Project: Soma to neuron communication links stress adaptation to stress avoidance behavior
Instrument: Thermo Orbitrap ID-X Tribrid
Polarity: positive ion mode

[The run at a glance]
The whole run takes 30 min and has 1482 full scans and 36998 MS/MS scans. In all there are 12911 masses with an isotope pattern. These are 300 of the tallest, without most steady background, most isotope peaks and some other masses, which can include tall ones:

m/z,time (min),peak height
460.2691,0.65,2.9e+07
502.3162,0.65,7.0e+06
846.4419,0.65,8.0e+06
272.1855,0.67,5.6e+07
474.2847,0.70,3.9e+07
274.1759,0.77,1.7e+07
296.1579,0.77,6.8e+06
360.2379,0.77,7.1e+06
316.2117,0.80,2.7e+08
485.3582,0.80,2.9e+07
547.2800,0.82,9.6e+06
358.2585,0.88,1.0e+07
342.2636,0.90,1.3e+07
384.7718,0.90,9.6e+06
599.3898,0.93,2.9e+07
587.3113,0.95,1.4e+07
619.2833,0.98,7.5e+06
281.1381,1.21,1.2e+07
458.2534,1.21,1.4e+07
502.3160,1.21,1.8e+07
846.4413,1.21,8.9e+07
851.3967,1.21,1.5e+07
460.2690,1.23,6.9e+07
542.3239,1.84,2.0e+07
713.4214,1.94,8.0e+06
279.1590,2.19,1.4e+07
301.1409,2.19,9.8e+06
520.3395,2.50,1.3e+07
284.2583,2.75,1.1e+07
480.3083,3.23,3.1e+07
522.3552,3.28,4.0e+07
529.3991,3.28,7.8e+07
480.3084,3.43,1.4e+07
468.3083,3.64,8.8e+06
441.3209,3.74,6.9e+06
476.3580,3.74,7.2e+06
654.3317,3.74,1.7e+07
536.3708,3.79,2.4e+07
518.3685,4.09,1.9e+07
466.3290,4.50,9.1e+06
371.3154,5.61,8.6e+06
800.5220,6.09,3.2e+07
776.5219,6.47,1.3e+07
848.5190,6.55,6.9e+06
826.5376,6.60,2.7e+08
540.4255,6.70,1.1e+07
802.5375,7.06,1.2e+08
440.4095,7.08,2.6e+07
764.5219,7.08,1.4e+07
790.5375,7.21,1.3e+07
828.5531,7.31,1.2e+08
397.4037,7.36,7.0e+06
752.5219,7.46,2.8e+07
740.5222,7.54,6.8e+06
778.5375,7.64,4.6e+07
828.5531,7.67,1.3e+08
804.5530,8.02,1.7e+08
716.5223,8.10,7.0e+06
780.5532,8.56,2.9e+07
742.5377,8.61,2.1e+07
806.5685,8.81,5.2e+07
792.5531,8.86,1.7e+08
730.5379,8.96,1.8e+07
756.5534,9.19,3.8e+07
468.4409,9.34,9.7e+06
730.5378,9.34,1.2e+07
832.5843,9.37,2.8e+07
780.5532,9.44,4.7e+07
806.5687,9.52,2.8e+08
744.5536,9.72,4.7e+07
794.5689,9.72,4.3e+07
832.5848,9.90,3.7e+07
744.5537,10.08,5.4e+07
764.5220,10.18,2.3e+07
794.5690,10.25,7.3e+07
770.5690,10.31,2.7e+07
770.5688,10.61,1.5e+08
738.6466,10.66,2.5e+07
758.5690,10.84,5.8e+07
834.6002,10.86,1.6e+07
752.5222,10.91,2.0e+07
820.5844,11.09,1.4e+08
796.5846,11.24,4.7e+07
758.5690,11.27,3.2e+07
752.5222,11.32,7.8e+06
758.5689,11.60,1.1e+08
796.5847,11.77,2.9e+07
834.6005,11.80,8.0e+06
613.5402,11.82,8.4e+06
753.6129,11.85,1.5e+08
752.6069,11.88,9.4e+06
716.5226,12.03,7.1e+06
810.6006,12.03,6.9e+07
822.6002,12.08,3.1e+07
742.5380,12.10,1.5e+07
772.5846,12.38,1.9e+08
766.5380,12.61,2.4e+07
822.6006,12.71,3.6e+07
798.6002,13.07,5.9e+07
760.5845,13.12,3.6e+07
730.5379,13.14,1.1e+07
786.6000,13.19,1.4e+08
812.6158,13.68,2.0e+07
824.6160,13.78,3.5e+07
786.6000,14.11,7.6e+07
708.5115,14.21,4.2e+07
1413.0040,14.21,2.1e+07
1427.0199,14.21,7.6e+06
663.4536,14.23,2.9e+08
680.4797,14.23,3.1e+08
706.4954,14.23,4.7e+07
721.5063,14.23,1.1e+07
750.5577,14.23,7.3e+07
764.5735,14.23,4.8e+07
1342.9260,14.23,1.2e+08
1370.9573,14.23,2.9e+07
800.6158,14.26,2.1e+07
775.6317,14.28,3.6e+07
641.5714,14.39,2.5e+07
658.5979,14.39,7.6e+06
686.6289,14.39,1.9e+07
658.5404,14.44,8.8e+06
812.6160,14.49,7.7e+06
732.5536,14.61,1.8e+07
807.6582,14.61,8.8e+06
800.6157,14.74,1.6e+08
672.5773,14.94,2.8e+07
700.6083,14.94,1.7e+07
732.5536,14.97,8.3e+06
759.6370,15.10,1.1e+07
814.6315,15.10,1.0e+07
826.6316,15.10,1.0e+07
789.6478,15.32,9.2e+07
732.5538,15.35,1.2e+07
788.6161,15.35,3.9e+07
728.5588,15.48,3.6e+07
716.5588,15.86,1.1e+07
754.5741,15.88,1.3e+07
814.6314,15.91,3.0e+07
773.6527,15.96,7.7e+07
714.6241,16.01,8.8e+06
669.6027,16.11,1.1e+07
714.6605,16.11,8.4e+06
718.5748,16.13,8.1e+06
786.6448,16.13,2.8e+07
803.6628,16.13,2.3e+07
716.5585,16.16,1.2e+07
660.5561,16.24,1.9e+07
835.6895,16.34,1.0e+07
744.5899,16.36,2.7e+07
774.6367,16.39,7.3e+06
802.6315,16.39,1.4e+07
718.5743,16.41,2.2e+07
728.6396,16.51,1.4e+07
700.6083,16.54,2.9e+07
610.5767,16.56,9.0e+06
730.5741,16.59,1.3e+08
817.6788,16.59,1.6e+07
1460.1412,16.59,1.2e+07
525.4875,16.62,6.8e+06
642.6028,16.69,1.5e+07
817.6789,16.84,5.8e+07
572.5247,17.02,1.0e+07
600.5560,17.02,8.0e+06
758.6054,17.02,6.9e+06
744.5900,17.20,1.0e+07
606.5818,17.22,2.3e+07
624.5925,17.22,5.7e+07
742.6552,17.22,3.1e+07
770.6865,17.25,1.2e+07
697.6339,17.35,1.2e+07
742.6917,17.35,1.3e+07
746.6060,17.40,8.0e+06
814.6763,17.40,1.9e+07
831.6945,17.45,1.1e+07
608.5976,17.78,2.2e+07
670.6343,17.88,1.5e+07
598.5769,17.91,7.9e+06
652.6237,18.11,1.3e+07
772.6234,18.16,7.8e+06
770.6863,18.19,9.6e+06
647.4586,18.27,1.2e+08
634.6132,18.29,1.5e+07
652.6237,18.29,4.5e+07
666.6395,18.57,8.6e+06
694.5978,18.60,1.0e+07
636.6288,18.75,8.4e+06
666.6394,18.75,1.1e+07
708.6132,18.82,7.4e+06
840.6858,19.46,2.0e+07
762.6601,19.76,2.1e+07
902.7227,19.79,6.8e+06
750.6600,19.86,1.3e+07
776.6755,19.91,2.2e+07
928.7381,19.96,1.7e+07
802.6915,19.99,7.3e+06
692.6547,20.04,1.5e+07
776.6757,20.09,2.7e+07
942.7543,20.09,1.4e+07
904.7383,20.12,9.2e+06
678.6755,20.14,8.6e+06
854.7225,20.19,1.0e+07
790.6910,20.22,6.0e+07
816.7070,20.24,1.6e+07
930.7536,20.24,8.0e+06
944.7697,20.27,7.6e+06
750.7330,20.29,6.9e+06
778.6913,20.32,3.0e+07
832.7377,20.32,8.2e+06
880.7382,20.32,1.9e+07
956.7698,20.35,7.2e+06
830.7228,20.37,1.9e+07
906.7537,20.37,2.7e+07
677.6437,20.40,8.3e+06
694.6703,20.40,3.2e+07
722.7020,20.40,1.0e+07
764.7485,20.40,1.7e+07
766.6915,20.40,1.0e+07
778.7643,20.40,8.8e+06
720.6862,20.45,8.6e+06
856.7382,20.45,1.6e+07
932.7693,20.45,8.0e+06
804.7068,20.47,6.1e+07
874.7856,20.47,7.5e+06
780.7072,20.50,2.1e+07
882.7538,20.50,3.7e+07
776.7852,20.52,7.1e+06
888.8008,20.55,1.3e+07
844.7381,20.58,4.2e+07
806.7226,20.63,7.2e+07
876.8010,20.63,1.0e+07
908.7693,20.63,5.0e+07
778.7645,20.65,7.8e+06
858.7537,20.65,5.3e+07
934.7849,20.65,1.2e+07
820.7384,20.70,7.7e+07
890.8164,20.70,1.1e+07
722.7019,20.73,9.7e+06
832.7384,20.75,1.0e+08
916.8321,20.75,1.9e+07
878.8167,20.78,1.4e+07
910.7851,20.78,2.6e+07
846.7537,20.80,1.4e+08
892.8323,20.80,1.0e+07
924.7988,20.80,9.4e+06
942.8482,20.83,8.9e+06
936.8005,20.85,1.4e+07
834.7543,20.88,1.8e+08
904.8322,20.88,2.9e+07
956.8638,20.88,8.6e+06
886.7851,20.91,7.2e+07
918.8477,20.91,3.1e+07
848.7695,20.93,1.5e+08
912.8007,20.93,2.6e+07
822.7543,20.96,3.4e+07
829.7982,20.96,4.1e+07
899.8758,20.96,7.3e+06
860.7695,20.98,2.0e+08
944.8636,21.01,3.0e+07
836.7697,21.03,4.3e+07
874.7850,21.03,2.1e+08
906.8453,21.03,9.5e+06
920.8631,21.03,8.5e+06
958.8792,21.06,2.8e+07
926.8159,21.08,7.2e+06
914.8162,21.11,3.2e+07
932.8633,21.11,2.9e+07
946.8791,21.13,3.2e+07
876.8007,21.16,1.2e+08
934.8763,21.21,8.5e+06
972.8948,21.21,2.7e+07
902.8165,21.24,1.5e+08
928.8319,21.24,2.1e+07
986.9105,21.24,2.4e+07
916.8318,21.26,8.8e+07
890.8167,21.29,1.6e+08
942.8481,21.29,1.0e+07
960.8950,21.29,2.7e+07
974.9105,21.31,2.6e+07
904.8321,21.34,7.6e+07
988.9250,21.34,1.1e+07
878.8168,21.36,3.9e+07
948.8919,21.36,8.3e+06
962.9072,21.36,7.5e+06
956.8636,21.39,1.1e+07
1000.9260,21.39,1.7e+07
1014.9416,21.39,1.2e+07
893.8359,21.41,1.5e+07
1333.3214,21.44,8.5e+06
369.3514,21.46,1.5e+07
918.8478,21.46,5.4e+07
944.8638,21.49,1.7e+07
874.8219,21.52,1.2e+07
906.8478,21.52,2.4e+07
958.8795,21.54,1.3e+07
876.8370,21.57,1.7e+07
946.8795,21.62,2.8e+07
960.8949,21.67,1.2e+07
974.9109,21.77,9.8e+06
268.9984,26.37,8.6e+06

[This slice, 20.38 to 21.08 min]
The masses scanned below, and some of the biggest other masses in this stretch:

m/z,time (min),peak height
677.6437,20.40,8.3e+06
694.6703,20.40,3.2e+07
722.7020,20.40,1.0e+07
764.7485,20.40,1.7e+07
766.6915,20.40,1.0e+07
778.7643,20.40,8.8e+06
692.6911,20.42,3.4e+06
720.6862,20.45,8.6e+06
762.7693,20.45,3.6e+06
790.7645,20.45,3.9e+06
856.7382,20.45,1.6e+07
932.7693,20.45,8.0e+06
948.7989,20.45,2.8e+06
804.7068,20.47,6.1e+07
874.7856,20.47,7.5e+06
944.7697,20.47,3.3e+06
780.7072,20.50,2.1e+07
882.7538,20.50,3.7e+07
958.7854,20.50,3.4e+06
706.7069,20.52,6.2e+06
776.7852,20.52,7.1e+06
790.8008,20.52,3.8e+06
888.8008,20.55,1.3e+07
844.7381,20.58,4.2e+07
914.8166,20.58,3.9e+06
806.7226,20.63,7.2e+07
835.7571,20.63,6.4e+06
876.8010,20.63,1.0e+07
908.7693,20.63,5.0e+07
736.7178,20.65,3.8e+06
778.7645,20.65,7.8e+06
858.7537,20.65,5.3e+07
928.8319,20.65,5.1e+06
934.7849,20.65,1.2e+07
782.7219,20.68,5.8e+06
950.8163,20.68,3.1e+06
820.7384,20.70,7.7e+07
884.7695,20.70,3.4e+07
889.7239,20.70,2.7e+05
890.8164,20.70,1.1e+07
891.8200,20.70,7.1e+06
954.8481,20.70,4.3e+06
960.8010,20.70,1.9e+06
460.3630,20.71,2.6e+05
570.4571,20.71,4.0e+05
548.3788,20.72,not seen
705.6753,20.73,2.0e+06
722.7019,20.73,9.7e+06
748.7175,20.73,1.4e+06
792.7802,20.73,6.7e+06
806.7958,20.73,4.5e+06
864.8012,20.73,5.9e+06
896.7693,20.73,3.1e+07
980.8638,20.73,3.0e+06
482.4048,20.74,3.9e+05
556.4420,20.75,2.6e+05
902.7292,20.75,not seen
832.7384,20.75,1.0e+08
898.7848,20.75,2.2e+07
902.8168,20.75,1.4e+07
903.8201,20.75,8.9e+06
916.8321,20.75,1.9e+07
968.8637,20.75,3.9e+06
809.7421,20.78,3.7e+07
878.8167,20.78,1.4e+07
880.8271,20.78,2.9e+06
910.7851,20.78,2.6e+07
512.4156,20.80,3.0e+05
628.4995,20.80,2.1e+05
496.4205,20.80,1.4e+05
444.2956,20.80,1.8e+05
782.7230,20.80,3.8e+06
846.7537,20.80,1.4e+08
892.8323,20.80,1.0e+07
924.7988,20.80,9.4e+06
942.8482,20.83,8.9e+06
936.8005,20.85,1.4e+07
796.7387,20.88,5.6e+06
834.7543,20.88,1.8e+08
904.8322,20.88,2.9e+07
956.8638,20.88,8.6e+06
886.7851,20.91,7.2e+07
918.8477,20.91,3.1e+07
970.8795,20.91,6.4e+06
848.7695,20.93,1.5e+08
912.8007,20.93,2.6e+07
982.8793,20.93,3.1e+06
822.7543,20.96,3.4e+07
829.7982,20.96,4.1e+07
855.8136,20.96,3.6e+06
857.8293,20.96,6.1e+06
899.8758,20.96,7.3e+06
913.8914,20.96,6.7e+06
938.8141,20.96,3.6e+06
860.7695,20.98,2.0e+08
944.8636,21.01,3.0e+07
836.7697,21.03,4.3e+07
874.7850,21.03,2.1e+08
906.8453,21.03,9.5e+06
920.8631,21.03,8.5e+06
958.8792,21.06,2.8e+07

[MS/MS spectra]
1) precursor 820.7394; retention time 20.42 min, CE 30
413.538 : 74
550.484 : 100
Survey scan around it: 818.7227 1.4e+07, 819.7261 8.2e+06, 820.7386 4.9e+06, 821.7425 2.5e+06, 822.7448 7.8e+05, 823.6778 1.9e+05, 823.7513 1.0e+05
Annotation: Ion formula probably C51H98NO6+. A better scan would help confirm this.

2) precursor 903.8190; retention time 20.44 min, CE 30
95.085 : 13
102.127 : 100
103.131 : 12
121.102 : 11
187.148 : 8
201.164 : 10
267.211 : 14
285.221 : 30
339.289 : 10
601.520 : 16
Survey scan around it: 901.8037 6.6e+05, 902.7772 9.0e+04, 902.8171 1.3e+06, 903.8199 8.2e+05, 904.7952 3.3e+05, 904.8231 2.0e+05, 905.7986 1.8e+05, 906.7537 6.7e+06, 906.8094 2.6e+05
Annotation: Ion formula probably C57H108NO6+. What was isolated is the M+1 isotope of that ion.

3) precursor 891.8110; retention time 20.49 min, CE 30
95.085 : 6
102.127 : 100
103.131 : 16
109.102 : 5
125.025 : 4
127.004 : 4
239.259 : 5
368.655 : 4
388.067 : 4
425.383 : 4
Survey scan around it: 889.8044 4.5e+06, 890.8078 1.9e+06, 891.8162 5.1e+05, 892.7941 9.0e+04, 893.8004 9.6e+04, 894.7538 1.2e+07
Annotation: The ion is C55H107N2O6+. Another ion of the same compound would help confirm this.
Annotated peaks: 95.085 = C7H11+ | 102.127 = C6H16N+ | 109.102 = C8H13+

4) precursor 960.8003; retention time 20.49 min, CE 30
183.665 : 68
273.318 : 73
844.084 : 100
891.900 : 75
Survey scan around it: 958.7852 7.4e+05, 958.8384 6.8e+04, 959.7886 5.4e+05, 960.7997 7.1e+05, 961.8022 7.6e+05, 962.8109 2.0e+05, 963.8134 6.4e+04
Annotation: The ion is C62H106NO6+. A better scan would help confirm this. Much of the strong signal is not assigned to this ion.

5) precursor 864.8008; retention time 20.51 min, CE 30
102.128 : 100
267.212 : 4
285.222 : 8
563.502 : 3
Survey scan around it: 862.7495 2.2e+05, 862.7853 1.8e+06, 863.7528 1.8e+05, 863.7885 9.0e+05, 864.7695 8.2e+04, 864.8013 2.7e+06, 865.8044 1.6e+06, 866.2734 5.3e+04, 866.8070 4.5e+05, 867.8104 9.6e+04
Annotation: Ion formula probably C54H106NO6+.

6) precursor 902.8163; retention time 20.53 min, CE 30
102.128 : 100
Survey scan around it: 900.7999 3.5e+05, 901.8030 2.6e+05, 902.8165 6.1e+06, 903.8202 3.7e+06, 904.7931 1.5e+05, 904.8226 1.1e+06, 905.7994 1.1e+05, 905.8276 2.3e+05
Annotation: The ion is C57H108NO6+. A better scan would help confirm this.

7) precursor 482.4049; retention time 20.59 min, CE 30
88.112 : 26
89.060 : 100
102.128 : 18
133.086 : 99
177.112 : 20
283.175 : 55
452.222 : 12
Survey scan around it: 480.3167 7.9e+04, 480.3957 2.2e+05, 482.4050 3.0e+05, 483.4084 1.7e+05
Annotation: The ion is C25H56NO7+.
Annotated peaks: 283.175 = C12H27O7+

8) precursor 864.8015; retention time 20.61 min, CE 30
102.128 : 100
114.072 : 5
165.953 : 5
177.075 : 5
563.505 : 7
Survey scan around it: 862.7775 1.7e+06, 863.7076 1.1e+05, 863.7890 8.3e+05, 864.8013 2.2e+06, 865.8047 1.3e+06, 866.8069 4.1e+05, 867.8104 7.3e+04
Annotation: The ion is C54H106NO6+.
Annotated peaks: 177.075 = C7H13O5+

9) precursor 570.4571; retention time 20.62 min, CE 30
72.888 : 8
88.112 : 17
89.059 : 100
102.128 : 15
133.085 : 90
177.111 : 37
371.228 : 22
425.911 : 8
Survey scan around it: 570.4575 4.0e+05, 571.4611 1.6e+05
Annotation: C29H64NO9+; most likely C29H60O9 as [M+NH4]+. No structure assigned.
Possible structures for C29H60O9 [M+NH4]+ (probability): CCCCCCCCCCCC(C)OCCOCCOCCOCCOCCOCCOCCOCCO: 26% | CCCCCCCCCCCCCOCCOCCOCCOCCOCCOCCOCCOCCO: 14% | CCCCCCCCCCC(CC)OCCOCCOCCOCCOCCOCCOCCOCCO (in silico): 4% | CCCCCCC(CCCCCC)OCCOCCOCCOCCOCCOCCOCCOCCO (in silico): 3% | other: 53%
Annotated peaks: 89.059 = C4H9O2+ | 133.085 = C6H13O3+ | 177.111 = C8H17O4+

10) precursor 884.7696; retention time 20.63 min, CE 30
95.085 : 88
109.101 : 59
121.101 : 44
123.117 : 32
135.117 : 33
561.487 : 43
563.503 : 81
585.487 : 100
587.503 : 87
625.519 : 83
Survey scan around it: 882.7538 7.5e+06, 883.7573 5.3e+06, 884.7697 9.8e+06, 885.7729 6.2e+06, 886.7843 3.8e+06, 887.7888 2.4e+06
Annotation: Level 3: TG 53:5 | C56H98O6 | [M+NH4]+. Only the total of carbons and double bonds is known.
Annotated peaks: 95.085 = C7H11+ | 109.101 = C8H13+ | 121.101 = C9H13+ | 123.117 = C9H15+ | 135.117 = C10H15+ | 561.487 = C36H65O4+ | 563.503 = C36H67O4+ | 585.487 = C38H65O4+ | 587.503 = C38H67O4+ | 625.519 = C41H69O4+

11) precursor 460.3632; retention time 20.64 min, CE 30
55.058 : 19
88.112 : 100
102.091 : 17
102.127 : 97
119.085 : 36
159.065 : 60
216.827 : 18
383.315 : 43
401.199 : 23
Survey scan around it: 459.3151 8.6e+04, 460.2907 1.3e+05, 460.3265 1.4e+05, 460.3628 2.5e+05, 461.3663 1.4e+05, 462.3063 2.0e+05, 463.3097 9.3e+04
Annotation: The ion is C25H50NO6+.
Annotated peaks: 119.085 = C9H11+ | 159.065 = C7H11O4+ | 383.315 = C23H43O4+ loss of C2H7NO2

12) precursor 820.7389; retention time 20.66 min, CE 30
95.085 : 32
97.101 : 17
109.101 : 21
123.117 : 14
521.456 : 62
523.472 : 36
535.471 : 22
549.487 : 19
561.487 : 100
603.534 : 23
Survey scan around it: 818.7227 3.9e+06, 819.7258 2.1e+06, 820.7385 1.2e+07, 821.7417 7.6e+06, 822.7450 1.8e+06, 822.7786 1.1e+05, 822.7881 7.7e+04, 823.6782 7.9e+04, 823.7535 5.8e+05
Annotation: triacylglycerol; TG 48:2; C51H94O6; [M+NH4]+. Sum composition; the individual chains are not resolved.
Annotated peaks: 95.085 = C7H11+ | 97.101 = C7H13+ | 109.101 = C8H13+ | 123.117 = C9H15+ | 521.456 = C33H61O4+ | 523.472 = C33H63O4+ | 535.471 = C34H63O4+ | 549.487 = C35H65O4+ | 561.487 = C36H65O4+ | 603.534 = C39H71O4+

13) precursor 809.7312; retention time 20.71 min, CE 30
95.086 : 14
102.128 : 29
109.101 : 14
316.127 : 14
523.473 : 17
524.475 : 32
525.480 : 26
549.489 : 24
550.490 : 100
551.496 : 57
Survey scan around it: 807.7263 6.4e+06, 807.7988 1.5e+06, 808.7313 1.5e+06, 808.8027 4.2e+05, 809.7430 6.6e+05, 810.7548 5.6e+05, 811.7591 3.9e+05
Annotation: Small ions: 109.101 C8H13+, 102.128 C6H16N+, 95.086 C7H11+. Formula: undetermined. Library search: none.

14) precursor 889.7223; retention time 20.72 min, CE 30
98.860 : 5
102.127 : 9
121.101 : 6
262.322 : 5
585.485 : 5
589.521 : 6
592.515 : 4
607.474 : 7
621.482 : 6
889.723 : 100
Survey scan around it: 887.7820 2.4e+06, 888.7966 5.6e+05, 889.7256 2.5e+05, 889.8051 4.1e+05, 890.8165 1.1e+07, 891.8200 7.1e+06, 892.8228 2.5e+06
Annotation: Appears at about the same time as scan 10, and together they fit one molecule, C56H98O6, as [M+NH4]+ there and [M+Na]+ here. So this ion is probably C56H98NaO6+.

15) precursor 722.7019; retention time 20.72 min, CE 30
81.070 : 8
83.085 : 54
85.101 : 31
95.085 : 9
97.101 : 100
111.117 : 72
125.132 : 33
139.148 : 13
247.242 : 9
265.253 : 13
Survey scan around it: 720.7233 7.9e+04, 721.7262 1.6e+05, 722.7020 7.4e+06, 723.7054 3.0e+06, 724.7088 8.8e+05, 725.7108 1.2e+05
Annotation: Ion formula probably C46H92NO4+.
Annotated peaks: 81.070 = C6H9+ | 83.085 = C6H11+ | 85.101 = C6H13+ | 95.085 = C7H11+ | 97.101 = C7H13+ | 111.117 = C8H15+ | 125.132 = C9H17+ | 139.148 = C10H19+ | 247.242 = C18H31+ | 265.253 = C18H33O+

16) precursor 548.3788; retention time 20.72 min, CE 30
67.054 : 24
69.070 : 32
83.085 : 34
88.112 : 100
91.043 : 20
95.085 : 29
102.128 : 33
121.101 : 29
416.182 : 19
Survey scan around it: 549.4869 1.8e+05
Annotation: Candidate ion formulas, none certain: C28H54NO9+, score 0.80. If C28H54NO9+: assigned ions: 121.101 C9H13+, 102.128 C6H16N+, 95.085 C7H11+, 88.112 C5H14N+, 83.085 C6H11+, 69.070 C5H9+, 67.054 C5H7+. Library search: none.

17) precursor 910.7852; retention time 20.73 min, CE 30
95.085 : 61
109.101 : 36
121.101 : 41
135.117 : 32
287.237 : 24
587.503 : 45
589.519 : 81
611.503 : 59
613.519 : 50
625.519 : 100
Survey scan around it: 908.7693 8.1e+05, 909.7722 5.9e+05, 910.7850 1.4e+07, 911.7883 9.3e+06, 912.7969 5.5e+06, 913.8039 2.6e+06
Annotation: Level 3: TG 55:6 | C58H100O6 | [M+NH4]+.
Annotated peaks: 95.085 = C7H11+ | 109.101 = C8H13+ | 121.101 = C9H13+ | 135.117 = C10H15+ | 287.237 = C20H31O+ | 587.503 = C38H67O4+ | 589.519 = C38H69O4+ | 611.503 = C40H67O4+ | 613.519 = C40H69O4+ | 625.519 = C41H69O4+

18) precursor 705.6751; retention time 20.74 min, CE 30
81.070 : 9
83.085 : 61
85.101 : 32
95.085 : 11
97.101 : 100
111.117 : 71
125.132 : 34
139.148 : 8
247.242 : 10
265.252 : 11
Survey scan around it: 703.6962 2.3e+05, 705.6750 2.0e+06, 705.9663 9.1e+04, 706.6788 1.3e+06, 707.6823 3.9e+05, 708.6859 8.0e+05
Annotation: Ion formula probably C46H89O4+.
Annotated peaks: 81.070 = C6H9+ | 83.085 = C6H11+ | 85.101 = C6H13+ | 95.085 = C7H11+ | 97.101 = C7H13+ | 111.117 = C8H15+ | 125.132 = C9H17+ | 139.148 = C10H19+ | 247.242 = C18H31+ | 265.252 = C18H33O+

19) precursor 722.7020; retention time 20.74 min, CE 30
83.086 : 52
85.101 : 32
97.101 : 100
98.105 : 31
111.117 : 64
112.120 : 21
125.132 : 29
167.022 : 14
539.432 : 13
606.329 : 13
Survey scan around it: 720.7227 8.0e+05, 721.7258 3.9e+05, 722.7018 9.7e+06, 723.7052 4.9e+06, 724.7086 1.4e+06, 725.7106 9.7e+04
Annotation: Ion formula probably C46H92NO4+.
Annotated peaks: 83.086 = C6H11+ | 85.101 = C6H13+ | 97.101 = C7H13+ | 111.117 = C8H15+ | 125.132 = C9H17+

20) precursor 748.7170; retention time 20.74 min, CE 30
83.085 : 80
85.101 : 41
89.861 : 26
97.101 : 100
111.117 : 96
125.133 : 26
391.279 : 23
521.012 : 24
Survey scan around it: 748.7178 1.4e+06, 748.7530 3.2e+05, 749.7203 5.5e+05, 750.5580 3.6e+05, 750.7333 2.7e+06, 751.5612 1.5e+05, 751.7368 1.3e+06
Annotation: Candidate ion formulas, none certain: C48H94NO4+, score 0.83. If C48H94NO4+: assigned product ions: 125.133 C9H17+, 111.117 C8H15+, 97.101 C7H13+, 85.101 C6H13+, 83.085 C6H11+. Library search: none.

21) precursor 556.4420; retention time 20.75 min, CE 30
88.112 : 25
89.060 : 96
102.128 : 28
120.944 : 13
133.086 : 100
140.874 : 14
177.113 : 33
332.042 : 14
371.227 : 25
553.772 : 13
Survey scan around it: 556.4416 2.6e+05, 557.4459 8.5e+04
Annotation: The ion is C28H62NO9+. Class: Organooxygen compounds.
Annotated peaks: 89.060 = C4H9O2+ | 133.086 = C6H13O3+ | 371.227 = C16H35O9+

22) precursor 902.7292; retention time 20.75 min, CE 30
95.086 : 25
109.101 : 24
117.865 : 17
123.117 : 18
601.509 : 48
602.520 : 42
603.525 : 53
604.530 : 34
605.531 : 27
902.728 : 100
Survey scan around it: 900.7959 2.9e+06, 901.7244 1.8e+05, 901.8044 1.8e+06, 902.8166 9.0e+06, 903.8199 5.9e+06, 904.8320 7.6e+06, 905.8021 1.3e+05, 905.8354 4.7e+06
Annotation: Ion formula probably C57H98NaO6+. What was isolated is the M+1 isotope of that ion.

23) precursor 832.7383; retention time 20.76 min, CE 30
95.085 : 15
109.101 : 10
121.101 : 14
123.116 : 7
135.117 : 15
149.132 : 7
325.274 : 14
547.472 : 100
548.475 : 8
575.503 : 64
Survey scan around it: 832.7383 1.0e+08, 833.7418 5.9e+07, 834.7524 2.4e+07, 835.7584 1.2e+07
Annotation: triacylglycerol; TG 49:3; C52H94O6; [M+NH4]+.
Annotated peaks: 95.085 = C7H11+ | 109.101 = C8H13+ | 121.101 = C9H13+ | 123.116 = C9H15+ | 135.117 = C10H15+ | 149.132 = C11H17+ | 325.274 = C20H37O3+ | 547.472 = C35H63O4+ | 575.503 = C37H67O4+

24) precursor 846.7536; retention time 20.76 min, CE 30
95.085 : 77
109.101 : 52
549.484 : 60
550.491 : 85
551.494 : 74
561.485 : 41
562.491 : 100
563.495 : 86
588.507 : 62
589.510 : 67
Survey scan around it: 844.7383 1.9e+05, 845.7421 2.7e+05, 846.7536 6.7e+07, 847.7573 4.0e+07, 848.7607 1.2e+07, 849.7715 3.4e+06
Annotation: Level 3: TG 50:3 | C53H96O6 | [M+NH4]+.
Annotated peaks: 95.085 = C7H11+ | 109.101 = C8H13+ | 561.485 = C36H65O4+

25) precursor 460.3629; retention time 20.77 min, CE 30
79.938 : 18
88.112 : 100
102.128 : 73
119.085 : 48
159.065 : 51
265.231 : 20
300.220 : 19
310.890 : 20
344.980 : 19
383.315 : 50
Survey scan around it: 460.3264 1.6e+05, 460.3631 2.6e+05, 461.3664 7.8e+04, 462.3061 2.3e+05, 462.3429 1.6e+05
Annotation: The ion is C25H50NO6+.
Annotated peaks: 119.085 = C9H11+ | 159.065 = C7H11O4+ | 383.315 = C23H43O4+ loss of C2H7NO2

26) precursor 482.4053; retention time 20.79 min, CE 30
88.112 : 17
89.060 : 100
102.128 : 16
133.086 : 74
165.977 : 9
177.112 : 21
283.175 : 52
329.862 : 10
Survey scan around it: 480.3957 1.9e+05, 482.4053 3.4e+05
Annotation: C25H56NO7+; most likely C25H52O7 as [M+NH4]+. No structure assigned. Class: Organooxygen compounds.
Possible structures for C25H52O7 [M+NH4]+ (probability): CCCCCCCCCCCCCOCCOCCOCCOCCOCCOCCO: 28% | CCCCCCCCCCCC(C)OCCOCCOCCOCCOCCOCCO (in silico): 6% | other: 66%
Annotated peaks: 283.175 = C12H27O7+

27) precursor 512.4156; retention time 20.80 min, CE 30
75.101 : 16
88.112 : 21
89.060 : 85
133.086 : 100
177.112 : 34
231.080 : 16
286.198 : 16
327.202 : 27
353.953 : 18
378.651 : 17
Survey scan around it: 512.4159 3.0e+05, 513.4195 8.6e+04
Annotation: The ion is C26H58NO8+.
Annotated peaks: 89.060 = C4H9O2+ | 133.086 = C6H13O3+ | 177.112 = C8H17O4+

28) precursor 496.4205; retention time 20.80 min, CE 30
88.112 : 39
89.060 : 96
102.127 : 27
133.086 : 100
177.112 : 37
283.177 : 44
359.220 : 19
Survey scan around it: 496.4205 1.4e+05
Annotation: The ion is C26H58NO7+.

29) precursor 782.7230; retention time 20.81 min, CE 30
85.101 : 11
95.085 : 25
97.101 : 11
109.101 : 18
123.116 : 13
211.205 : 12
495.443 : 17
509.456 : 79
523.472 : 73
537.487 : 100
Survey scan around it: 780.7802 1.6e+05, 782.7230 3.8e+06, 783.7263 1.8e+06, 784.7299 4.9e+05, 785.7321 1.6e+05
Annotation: Lipid: TG 45:0 (C48H92O6, [M+NH4]+).
Annotated peaks: 85.101 = C6H13+ | 95.085 = C7H11+ | 97.101 = C7H13+ | 109.101 = C8H13+ | 123.116 = C9H15+ | 211.205 = C14H27O+ | 509.456 = C32H61O4+ | 523.472 = C33H63O4+ | 537.487 = C34H65O4+

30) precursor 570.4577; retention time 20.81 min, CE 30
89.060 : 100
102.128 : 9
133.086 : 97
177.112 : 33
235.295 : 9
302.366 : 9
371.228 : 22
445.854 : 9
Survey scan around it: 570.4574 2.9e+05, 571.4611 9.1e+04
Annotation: C29H64NO9+; most likely C29H60O9 as [M+NH4]+. No structure assigned. Class: Organooxygen compounds.
Possible structures for C29H60O9 [M+NH4]+ (probability): CCCCCCCCCCCC(C)OCCOCCOCCOCCOCCOCCOCCOCCO: 26% | CCCCCCCCCCCCCOCCOCCOCCOCCOCCOCCOCCOCCO: 14% | CCCCCCCCCCC(CC)OCCOCCOCCOCCOCCOCCOCCOCCO (in silico): 4% | CCCCCCC(CCCCCC)OCCOCCOCCOCCOCCOCCOCCOCCO (in silico): 3% | other: 53%
Annotated peaks: 89.060 = C4H9O2+ | 133.086 = C6H13O3+ | 177.112 = C8H17O4+ | 371.228 = C16H35O9+

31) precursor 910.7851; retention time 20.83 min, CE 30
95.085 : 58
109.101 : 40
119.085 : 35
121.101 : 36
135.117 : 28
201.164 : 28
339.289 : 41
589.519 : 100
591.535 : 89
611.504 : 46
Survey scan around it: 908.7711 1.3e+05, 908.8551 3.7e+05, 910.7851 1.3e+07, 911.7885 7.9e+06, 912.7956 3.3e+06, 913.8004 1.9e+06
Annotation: [M+NH4]+ of TG 55:6, C58H100O6 (rule-based lipid annotation).
Annotated peaks: 95.085 = C7H11+ | 109.101 = C8H13+ | 119.085 = C9H11+ | 121.101 = C9H13+ | 135.117 = C10H15+ | 201.164 = C15H21+ | 339.289 = C21H39O3+ | 589.519 = C38H69O4+ | 591.535 = C38H71O4+ | 611.504 = C40H67O4+

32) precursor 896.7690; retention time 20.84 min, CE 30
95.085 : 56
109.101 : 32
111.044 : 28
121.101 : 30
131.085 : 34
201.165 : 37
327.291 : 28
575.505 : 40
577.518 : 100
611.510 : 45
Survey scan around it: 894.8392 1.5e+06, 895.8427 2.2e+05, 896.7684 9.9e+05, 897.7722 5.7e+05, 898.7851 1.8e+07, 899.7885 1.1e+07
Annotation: The ion is C57H102NO6+.
Annotated peaks: 95.085 = C7H11+ | 109.101 = C8H13+ | 111.044 = C6H7O2+ | 121.101 = C9H13+ | 131.085 = C10H11+ | 327.291 = C23H37N+• | 575.505 = C40H65NO+• | 577.518 = C37H69O4+

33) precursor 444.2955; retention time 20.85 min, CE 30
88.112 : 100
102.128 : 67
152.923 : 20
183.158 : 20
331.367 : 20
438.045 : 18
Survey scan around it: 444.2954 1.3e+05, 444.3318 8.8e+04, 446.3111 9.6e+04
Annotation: Small ions: 102.128 C6H16N+, 88.112 C5H14N+. Candidate ion formulas, none certain: C23H42NO7+, score 0.22. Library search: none.

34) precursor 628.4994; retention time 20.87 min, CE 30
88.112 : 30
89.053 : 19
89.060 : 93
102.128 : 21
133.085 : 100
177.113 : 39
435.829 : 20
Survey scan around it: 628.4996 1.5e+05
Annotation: The ion is C32H70NO10+. Class: Organooxygen compounds.
Annotated peaks: 89.060 = C4H9O2+ | 133.085 = C6H13O3+

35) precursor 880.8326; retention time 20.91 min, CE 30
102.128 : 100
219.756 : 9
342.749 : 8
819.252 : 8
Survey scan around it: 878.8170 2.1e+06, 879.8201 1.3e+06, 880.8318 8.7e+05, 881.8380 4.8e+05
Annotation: The ion is C55H110NO6+.

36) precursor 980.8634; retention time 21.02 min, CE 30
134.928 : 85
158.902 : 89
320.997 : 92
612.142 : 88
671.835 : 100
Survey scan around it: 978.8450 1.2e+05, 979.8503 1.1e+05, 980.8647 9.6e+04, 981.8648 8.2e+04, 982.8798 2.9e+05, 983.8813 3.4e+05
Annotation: Ion formula probably C63H114NO6+. Much of the strong signal is not assigned to this ion.

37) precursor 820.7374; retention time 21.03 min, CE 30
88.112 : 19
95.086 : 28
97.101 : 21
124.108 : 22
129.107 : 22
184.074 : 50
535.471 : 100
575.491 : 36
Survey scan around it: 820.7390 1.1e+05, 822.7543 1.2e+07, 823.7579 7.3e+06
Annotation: Small ions: 97.101 C7H13+, 95.086 C7H11+, 88.112 C5H14N+. Formula: undetermined. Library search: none.

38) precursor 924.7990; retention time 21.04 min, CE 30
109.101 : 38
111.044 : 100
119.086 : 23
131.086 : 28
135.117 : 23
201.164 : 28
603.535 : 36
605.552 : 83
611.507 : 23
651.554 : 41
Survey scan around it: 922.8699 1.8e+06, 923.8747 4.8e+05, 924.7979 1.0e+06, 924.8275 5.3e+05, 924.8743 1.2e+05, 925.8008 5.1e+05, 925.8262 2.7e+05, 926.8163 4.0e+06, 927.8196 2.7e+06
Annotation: The ion is C59H106NO6+.
Annotated peaks: 109.101 = C8H13+ | 111.044 = C6H7O2+ | 119.086 = C9H11+ | 131.086 = C10H11+ | 135.117 = C10H15+ | 201.164 = C15H21+ | 603.535 = C39H71O4+ | 605.552 = C42H71NO+• | 651.554 = C40H75O6+

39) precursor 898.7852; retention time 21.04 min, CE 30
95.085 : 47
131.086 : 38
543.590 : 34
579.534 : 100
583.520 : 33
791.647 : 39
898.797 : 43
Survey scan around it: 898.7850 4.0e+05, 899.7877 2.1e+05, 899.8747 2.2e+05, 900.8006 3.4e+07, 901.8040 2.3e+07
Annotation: C57H104NO6+; most likely C57H100O6 as [M+NH4]+. No structure assigned. A better scan would help confirm this.
Annotated peaks: 95.085 = C7H11+ | 131.086 = C10H11+ | 579.534 = C37H71O4+

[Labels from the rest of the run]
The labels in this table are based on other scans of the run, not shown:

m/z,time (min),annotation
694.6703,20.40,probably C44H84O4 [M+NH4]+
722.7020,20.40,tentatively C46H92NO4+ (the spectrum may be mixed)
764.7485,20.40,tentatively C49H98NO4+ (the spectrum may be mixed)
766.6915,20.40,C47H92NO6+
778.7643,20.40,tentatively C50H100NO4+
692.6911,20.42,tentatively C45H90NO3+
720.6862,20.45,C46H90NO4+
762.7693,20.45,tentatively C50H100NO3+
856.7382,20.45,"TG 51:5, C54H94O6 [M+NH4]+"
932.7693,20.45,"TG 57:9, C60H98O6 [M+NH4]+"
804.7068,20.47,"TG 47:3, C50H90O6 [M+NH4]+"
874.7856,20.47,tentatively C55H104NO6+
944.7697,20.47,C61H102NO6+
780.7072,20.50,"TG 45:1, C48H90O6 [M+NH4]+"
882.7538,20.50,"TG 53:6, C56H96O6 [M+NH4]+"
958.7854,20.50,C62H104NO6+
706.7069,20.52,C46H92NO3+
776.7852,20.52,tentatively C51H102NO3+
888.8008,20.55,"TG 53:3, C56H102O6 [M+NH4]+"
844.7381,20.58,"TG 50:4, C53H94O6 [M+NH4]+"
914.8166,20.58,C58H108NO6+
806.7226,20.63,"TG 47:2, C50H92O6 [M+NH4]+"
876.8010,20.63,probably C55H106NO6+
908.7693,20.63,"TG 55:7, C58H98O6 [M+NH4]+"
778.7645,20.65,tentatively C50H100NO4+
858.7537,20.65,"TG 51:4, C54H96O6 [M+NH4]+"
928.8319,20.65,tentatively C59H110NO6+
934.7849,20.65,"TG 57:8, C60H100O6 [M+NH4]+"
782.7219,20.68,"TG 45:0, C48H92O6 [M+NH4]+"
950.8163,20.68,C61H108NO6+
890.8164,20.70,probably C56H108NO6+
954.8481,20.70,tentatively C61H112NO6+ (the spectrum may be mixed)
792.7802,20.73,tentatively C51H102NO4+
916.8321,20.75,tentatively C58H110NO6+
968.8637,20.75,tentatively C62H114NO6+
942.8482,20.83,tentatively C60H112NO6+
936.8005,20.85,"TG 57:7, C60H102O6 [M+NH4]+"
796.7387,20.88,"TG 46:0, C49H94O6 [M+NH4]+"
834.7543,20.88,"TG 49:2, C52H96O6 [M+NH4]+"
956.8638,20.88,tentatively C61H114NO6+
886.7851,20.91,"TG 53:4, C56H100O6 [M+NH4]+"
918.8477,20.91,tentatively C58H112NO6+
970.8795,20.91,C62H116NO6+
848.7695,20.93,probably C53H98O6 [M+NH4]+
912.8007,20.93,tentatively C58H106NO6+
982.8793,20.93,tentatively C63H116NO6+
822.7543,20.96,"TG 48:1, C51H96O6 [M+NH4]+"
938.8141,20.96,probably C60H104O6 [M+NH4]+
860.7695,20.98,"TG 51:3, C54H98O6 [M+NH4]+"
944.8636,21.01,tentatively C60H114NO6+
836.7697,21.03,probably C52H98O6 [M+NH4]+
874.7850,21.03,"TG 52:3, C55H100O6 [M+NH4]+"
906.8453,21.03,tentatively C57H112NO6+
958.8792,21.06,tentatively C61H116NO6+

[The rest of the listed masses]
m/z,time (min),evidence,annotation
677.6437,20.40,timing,probably [M+H]+ of the molecule that gives 694.6703 (C44H84O4)
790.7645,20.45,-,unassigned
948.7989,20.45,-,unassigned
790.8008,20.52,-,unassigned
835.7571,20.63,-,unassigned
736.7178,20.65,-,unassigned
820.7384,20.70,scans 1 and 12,"TG 48:2, C51H94O6 [M+NH4]+"
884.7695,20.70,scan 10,"TG 53:5, C56H98O6 [M+NH4]+"
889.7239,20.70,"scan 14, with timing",probably [M+Na]+ of the molecule that gives 884.7695 (TG 53:5)
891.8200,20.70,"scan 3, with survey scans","probably an isotope peak of 890.8164, and not the ion that its scan alone suggests"
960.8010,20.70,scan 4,probably C62H106NO6+ (the spectrum may be mixed)
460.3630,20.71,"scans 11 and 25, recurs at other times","C25H50NO6+ (perhaps background, or a peak's tail)"
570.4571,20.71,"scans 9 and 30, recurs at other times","probably C29H60O9 [M+NH4]+ (perhaps background, or a peak's tail)"
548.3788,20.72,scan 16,unassigned
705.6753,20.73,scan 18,tentatively C46H89O4+
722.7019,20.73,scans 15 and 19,tentatively C46H92NO4+
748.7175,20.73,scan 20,unassigned
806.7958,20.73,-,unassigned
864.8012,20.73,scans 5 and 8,tentatively C54H106NO6+
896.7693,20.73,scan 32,C57H102NO6+
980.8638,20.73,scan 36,tentatively C63H114NO6+ (the spectrum may be mixed)
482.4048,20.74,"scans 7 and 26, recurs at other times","probably C25H52O7 [M+NH4]+ (perhaps background, or a peak's tail)"
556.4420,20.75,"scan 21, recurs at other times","C28H62NO9+ (perhaps background, or a peak's tail)"
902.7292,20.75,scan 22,"perhaps an isotope peak of C57H98NaO6+ (not in the survey scan, so doubtful)"
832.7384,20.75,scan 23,"TG 49:3, C52H94O6 [M+NH4]+"
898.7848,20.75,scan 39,probably C57H100O6 [M+NH4]+
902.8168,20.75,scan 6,probably C57H108NO6+
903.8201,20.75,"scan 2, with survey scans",probably an isotope peak of 902.8168
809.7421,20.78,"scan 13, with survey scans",probably an isotope peak of 808.7385
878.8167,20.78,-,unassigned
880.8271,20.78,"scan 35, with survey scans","probably an isotope peak of 878.8167, and not the ion that its scan alone suggests"
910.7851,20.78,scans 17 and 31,"TG 55:6, C58H100O6 [M+NH4]+"
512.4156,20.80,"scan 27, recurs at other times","C26H58NO8+ (perhaps background, or a peak's tail)"
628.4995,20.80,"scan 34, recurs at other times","C32H70NO10+ (perhaps background, or a peak's tail)"
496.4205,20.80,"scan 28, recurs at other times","C26H58NO7+ (perhaps background, or a peak's tail)"
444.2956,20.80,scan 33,unassigned
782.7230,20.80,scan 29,"TG 45:0, C48H92O6 [M+NH4]+"
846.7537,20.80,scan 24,"TG 50:3, C53H96O6 [M+NH4]+"
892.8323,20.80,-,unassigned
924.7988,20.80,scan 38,C59H106NO6+
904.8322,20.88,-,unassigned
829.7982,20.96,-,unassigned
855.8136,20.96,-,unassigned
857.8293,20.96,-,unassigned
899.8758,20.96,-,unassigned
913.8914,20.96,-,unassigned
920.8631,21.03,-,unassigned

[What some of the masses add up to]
- At 20.40 min, 2 masses probably come from one molecule, C44H84O4: 694.6703 [M+NH4]+ and 677.6437 [M+H]+.
- At 20.70 min, 2 masses probably come from one molecule, TG 53:5 (C56H98O6): 884.7695 [M+NH4]+ and 889.7239 [M+Na]+.